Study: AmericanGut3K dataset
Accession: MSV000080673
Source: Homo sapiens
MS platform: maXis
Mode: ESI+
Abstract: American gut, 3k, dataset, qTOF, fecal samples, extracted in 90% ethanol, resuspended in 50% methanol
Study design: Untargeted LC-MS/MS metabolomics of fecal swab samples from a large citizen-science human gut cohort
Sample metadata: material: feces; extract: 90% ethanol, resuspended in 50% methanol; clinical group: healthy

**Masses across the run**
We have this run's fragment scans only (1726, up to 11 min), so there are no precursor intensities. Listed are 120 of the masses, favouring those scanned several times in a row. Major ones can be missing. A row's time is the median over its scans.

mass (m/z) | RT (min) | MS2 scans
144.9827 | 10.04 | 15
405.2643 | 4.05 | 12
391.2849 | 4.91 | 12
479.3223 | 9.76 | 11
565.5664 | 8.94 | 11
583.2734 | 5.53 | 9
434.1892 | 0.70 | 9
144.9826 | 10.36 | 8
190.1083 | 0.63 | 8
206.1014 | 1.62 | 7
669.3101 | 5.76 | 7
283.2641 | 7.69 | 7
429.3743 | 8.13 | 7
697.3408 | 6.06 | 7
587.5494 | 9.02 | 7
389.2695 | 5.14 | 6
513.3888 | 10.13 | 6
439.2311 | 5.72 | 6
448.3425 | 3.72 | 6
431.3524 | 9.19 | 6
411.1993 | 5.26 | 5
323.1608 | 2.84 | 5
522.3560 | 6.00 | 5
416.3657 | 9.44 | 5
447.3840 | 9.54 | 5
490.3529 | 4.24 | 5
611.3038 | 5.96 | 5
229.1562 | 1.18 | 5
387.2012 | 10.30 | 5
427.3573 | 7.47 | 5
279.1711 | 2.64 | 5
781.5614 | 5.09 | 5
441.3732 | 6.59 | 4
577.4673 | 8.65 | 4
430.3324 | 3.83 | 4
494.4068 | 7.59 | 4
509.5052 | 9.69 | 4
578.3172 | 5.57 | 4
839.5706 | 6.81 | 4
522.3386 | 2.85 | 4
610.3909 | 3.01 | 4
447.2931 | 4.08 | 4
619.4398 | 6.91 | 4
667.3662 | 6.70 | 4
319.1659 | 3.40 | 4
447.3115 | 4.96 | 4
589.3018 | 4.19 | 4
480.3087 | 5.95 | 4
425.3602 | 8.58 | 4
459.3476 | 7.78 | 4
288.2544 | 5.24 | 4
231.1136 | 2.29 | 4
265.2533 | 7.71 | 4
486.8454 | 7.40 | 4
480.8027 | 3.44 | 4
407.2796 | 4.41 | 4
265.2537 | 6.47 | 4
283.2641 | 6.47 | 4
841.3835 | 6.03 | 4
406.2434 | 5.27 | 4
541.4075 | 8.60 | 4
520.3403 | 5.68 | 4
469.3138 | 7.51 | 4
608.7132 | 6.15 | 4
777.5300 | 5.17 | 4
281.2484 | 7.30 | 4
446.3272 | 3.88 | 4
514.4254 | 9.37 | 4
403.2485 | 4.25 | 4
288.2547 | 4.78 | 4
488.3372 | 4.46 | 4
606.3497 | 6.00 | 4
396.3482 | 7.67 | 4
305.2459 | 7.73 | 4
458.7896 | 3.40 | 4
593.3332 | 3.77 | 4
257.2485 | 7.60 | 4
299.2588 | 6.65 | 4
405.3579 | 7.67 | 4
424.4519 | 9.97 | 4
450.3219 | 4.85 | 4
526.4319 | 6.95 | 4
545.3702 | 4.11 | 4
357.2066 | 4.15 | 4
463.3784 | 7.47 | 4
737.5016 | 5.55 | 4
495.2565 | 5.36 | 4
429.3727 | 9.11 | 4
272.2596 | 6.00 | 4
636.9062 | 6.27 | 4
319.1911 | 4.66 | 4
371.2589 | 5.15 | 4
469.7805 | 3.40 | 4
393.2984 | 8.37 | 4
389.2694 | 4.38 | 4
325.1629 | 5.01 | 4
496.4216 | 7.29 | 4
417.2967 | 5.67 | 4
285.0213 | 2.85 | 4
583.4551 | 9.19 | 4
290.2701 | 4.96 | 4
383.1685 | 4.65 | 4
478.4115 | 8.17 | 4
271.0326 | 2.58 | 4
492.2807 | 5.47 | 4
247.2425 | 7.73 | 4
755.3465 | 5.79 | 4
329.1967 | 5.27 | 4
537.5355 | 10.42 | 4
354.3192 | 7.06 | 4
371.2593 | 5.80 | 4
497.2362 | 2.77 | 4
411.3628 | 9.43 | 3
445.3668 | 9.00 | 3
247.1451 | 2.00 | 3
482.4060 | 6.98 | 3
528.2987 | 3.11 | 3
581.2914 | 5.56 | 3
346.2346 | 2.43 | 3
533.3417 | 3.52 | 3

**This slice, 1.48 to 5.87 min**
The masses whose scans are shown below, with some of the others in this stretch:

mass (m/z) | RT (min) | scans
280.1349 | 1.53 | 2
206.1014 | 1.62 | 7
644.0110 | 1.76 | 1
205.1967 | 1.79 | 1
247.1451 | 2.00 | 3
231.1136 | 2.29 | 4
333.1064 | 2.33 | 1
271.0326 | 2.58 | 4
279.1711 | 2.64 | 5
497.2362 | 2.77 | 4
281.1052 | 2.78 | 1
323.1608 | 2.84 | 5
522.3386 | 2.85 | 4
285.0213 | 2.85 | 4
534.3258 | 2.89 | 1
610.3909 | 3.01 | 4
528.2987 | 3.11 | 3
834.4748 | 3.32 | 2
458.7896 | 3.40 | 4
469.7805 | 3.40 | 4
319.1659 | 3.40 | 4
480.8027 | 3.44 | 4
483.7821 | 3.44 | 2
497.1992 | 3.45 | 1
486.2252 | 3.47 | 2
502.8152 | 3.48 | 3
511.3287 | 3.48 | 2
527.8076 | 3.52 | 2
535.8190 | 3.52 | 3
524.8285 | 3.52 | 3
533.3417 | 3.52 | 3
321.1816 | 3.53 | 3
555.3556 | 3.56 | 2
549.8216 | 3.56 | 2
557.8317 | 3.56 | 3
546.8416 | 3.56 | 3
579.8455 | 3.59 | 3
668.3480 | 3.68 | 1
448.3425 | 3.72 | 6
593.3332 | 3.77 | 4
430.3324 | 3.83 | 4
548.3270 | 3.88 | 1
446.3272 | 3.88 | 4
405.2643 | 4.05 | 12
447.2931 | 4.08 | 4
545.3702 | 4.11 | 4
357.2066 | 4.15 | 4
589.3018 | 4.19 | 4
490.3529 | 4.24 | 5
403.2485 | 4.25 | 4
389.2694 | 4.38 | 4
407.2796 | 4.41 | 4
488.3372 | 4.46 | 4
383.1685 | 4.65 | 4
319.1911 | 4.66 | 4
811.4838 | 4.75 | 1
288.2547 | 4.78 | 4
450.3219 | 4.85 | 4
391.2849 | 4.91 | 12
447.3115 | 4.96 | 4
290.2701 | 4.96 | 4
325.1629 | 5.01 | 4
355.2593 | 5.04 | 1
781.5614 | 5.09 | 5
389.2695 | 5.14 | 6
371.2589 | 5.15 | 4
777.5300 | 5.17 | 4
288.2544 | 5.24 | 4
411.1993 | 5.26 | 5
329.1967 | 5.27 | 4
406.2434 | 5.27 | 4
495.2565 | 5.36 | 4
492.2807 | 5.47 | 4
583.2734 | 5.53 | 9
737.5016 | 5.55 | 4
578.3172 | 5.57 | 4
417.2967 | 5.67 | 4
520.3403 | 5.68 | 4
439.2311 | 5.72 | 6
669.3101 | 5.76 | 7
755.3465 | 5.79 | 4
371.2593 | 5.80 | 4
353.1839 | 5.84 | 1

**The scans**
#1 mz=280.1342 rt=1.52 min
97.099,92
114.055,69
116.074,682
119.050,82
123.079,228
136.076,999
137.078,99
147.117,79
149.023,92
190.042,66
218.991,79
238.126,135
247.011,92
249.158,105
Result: Fragments with one fitting formula: 147.117 C11H15+, 114.055 C5H8NO2+.

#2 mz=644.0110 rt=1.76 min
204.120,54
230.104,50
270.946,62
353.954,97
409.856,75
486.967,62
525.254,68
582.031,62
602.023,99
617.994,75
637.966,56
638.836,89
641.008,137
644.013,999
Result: Ion formula probably C21H20BrN9NaO5S2+.

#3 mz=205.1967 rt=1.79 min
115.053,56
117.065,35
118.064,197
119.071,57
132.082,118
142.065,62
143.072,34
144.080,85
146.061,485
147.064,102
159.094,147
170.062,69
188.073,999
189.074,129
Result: No confident match or formula.

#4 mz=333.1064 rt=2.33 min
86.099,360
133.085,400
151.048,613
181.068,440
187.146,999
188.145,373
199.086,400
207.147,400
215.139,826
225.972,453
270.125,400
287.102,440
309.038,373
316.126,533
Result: Ion formula probably C14H18N2NaO6+. This ion alone may not settle the call.

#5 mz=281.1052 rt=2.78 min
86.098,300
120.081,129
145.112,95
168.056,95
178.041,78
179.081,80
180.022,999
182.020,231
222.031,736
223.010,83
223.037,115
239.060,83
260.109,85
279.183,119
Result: Ion formula probably C14H18ClN2O2+.

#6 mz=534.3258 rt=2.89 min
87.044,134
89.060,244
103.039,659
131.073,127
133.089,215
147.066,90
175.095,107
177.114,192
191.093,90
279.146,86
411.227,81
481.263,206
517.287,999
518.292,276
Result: Fragments with one fitting formula: 103.039 C4H7O3+, 89.060 C4H9O2+, 87.044 C4H7O2+.

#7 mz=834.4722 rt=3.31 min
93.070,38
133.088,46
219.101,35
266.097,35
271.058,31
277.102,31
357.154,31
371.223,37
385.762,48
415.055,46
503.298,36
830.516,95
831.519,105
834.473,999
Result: Fragments with one fitting formula: 93.070 C7H9+.

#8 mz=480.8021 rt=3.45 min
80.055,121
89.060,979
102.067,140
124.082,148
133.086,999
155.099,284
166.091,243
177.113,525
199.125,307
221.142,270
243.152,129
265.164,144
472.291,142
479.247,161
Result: Fragments with one fitting formula: 133.086 C6H13O3+, 89.060 C4H9O2+.

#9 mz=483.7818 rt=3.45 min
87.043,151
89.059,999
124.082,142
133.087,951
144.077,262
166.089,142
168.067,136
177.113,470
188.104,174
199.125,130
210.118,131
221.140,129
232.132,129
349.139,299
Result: Fragments with one fitting formula: 168.067 C8H10NO3+, 144.077 C5H10N3O2+, 89.059 C4H9O2+.

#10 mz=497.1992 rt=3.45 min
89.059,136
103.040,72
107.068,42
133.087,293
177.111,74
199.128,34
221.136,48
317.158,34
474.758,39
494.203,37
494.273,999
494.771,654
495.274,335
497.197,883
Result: Fragments with one fitting formula: 133.087 C6H13O3+, 103.040 C4H7O3+.

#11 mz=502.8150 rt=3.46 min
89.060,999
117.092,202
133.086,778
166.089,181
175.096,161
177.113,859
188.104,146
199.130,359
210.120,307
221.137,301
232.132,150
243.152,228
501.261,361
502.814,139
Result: Fragments with one fitting formula: 89.060 C4H9O2+.

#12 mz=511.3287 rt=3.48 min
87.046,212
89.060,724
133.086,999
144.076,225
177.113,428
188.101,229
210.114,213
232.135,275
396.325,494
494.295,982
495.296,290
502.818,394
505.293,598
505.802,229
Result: Ion formula probably C28H47O8+. A better scan would help confirm this.

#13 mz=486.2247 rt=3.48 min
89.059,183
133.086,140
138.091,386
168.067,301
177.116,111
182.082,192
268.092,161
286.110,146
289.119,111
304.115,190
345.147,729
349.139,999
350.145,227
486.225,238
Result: Ion formula probably C25H32N3O7+. A better scan would help confirm this.
Fragment ions: 138.091 = C8H12NO+; 168.067 = C8H10NO3+; 177.116 = C11H15NO+•; 182.082 = C9H12NO3+; 289.119 = C15H17N2O4+; 304.115 = C11H18N3O7+; 345.147 = C18H21N2O5+; 486.225 = precursor

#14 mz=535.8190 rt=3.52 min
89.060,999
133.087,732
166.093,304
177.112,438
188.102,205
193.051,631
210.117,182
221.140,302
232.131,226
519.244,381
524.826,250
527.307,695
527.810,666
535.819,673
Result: Fragments with one fitting formula: 133.087 C6H13O3+, 89.060 C4H9O2+.

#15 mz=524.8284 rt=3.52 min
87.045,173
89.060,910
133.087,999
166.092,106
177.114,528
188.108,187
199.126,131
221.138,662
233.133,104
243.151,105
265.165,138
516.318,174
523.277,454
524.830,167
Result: Fragments with one fitting formula: 133.087 C6H13O3+, 89.060 C4H9O2+.

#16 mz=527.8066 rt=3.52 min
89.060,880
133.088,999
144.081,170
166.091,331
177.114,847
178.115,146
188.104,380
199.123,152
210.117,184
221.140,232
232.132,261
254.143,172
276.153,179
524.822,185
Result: Fragments with one fitting formula: 144.081 C10H10N+, 89.060 C4H9O2+.

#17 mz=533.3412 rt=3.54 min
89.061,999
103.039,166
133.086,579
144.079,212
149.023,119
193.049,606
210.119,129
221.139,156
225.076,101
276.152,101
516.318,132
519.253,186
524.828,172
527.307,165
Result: Fragments with one fitting formula: 103.039 C4H7O3+, 89.061 C4H9O2+.

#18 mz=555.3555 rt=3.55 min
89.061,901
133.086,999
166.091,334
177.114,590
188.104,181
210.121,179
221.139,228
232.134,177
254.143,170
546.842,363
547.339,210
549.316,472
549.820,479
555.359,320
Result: Ion formula probably C30H51O9+. A better scan would help confirm this.
Fragment ions: 89.061 = C4H9O2+; 133.086 = C6H13O3+; 177.114 = C8H17O4+; 221.139 = C10H21O5+; 555.359 = precursor

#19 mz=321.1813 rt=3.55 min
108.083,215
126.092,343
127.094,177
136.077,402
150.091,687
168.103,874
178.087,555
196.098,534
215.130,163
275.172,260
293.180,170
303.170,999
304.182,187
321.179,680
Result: Fragments with one fitting formula: 168.103 C9H14NO2+, 136.077 C8H10NO+, 126.092 C7H12NO+.

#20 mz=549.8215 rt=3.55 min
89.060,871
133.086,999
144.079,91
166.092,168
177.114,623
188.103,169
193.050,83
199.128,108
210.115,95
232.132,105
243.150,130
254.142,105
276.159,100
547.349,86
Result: Fragments with one fitting formula: 89.060 C4H9O2+.

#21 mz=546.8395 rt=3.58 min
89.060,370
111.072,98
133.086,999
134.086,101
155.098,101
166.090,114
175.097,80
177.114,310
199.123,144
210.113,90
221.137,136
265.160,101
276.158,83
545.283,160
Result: Fragments with one fitting formula: 89.060 C4H9O2+.

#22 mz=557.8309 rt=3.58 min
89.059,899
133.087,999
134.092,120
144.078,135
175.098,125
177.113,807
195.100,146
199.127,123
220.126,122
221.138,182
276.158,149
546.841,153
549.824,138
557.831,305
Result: Fragments with one fitting formula: 133.087 C6H13O3+, 89.059 C4H9O2+.

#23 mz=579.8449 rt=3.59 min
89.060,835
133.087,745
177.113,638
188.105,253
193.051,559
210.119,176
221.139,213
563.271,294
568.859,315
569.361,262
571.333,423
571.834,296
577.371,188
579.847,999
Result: Fragments with one fitting formula: 133.087 C6H13O3+, 89.060 C4H9O2+.

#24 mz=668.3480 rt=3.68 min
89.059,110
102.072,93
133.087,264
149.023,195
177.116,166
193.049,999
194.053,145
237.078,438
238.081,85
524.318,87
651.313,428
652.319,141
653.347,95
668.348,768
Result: Ion formula probably C30H54NO15+. A better scan would help confirm this.
Fragment ions: 89.059 = C4H9O2+; 133.087 = C6H13O3+; 149.023 = C8H5O3+; 177.116 = C11H15NO+•; 193.049 = C10H9O4+; 237.078 = C15H11NO2+•; 652.319 = C29H50NO15+; 668.348 = precursor

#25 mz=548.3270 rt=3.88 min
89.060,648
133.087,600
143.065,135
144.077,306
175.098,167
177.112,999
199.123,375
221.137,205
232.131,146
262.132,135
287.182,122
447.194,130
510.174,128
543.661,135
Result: Ion formula probably C23H50NO13+. A better scan would help confirm this.

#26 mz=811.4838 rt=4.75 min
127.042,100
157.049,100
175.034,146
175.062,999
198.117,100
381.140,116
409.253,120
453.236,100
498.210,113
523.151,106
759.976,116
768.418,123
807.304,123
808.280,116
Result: Ion formula probably C43H71O14+. Some main peaks are unassigned, so the spectrum may be mixed.

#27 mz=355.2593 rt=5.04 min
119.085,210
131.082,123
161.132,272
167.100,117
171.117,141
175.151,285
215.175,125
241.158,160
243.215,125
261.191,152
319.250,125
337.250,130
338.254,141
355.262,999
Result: Neutral losses: H2O to 337.250. Fragments with one fitting formula: 131.082 C5H11N2O2+.

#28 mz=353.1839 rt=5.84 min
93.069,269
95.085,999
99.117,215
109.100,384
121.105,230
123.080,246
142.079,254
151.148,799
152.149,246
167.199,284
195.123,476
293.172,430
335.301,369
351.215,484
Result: Fragments with one fitting formula: 151.148 C11H19+, 99.117 C7H15+.

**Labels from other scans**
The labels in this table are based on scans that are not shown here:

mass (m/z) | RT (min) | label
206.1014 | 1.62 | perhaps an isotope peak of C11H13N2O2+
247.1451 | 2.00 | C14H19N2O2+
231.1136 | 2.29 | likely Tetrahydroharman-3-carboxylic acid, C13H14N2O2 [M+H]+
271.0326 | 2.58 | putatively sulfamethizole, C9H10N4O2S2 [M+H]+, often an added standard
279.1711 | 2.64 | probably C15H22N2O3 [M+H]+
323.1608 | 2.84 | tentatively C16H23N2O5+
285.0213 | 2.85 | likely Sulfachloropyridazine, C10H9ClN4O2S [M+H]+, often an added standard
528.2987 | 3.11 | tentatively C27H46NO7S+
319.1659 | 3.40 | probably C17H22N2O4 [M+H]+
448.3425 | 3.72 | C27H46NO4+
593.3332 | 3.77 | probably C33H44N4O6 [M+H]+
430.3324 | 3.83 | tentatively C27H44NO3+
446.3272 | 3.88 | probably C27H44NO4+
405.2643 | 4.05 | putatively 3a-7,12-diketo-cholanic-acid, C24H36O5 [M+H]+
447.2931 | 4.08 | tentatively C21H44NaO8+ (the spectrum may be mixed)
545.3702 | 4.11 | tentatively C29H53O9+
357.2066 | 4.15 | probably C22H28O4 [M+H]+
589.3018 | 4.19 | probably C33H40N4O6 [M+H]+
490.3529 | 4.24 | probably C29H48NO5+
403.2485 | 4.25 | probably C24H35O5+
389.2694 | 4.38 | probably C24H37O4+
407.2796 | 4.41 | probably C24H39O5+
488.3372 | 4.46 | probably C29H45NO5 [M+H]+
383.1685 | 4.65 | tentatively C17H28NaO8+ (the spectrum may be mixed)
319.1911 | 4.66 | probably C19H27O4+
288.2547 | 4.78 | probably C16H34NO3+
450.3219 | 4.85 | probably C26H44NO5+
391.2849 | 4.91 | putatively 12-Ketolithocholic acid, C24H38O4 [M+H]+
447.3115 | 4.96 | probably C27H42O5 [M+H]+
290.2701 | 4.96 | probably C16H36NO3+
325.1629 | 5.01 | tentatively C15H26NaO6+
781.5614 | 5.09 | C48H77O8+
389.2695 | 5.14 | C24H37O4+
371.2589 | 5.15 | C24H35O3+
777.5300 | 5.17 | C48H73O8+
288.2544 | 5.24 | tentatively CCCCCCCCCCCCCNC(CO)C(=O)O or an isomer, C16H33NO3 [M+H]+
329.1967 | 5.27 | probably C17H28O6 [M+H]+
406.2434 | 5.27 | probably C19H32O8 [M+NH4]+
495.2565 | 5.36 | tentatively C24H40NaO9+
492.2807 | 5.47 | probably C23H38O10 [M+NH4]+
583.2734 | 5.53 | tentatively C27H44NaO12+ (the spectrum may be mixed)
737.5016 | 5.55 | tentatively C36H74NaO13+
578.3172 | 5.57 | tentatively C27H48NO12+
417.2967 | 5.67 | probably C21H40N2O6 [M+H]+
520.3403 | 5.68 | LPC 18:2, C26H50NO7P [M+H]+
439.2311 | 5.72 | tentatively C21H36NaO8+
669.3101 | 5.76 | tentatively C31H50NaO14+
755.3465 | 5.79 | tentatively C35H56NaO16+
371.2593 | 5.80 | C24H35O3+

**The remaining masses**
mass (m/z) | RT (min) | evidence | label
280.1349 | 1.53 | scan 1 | not assigned
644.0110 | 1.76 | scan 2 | tentatively C21H20BrN9NaO5S2+
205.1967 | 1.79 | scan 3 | not assigned
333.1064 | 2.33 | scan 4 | tentatively C14H18N2NaO6+
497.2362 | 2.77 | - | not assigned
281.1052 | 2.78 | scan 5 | tentatively C14H18ClN2O2+
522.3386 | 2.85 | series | likely a PEG-type polymer or detergent, in a series 44.026 Da apart in neutral mass
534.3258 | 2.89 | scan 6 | not assigned
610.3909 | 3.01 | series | likely a PEG-type polymer or detergent, in a series 44.026 Da apart in neutral mass
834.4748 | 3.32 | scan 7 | not assigned
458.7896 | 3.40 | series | likely a PEG-type polymer or detergent, in a series 44.026 Da apart in neutral mass
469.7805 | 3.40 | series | likely a PEG-type polymer or detergent, in a series 44.026 Da apart in neutral mass
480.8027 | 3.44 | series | likely a PEG-type polymer or detergent, in a series 44.026 Da apart in neutral mass
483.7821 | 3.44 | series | likely a PEG-type polymer or detergent, in a series 44.026 Da apart in neutral mass
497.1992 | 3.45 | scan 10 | not assigned
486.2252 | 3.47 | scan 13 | tentatively C25H32N3O7+
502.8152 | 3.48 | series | likely a PEG-type polymer or detergent, in a series 44.026 Da apart in neutral mass
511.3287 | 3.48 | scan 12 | tentatively C28H47O8+, in a PEG-type series, so probably a contaminant
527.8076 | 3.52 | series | likely a PEG-type polymer or detergent, in a series 44.026 Da apart in neutral mass
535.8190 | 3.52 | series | likely a PEG-type polymer or detergent, in a series 44.026 Da apart in neutral mass
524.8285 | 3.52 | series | likely a PEG-type polymer or detergent, in a series 44.026 Da apart in neutral mass
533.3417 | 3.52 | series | likely a PEG-type polymer or detergent, in a series 44.026 Da apart in neutral mass
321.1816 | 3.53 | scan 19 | not assigned
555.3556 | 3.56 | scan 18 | tentatively C30H51O9+, in a PEG-type series, so probably a contaminant
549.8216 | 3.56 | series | likely a PEG-type polymer or detergent, in a series 44.026 Da apart in neutral mass
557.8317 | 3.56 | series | likely a PEG-type polymer or detergent, in a series 44.026 Da apart in neutral mass
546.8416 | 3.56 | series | likely a PEG-type polymer or detergent, in a series 44.026 Da apart in neutral mass
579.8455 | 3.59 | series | likely a PEG-type polymer or detergent, in a series 44.026 Da apart in neutral mass
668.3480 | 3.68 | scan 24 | tentatively C30H54NO15+
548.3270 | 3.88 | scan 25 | tentatively C23H50NO13+
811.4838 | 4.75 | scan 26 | tentatively C43H71O14+ (the spectrum may be mixed)
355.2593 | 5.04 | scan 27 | not assigned
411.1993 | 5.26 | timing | probably [M+Na]+ of the molecule that gives 406.2434 (C19H32O8)
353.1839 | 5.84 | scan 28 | not assigned

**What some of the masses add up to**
- At 5.27 min, 2 masses probably come from one molecule, C19H32O8: 406.2434 [M+NH4]+ and 411.1993 [M+Na]+.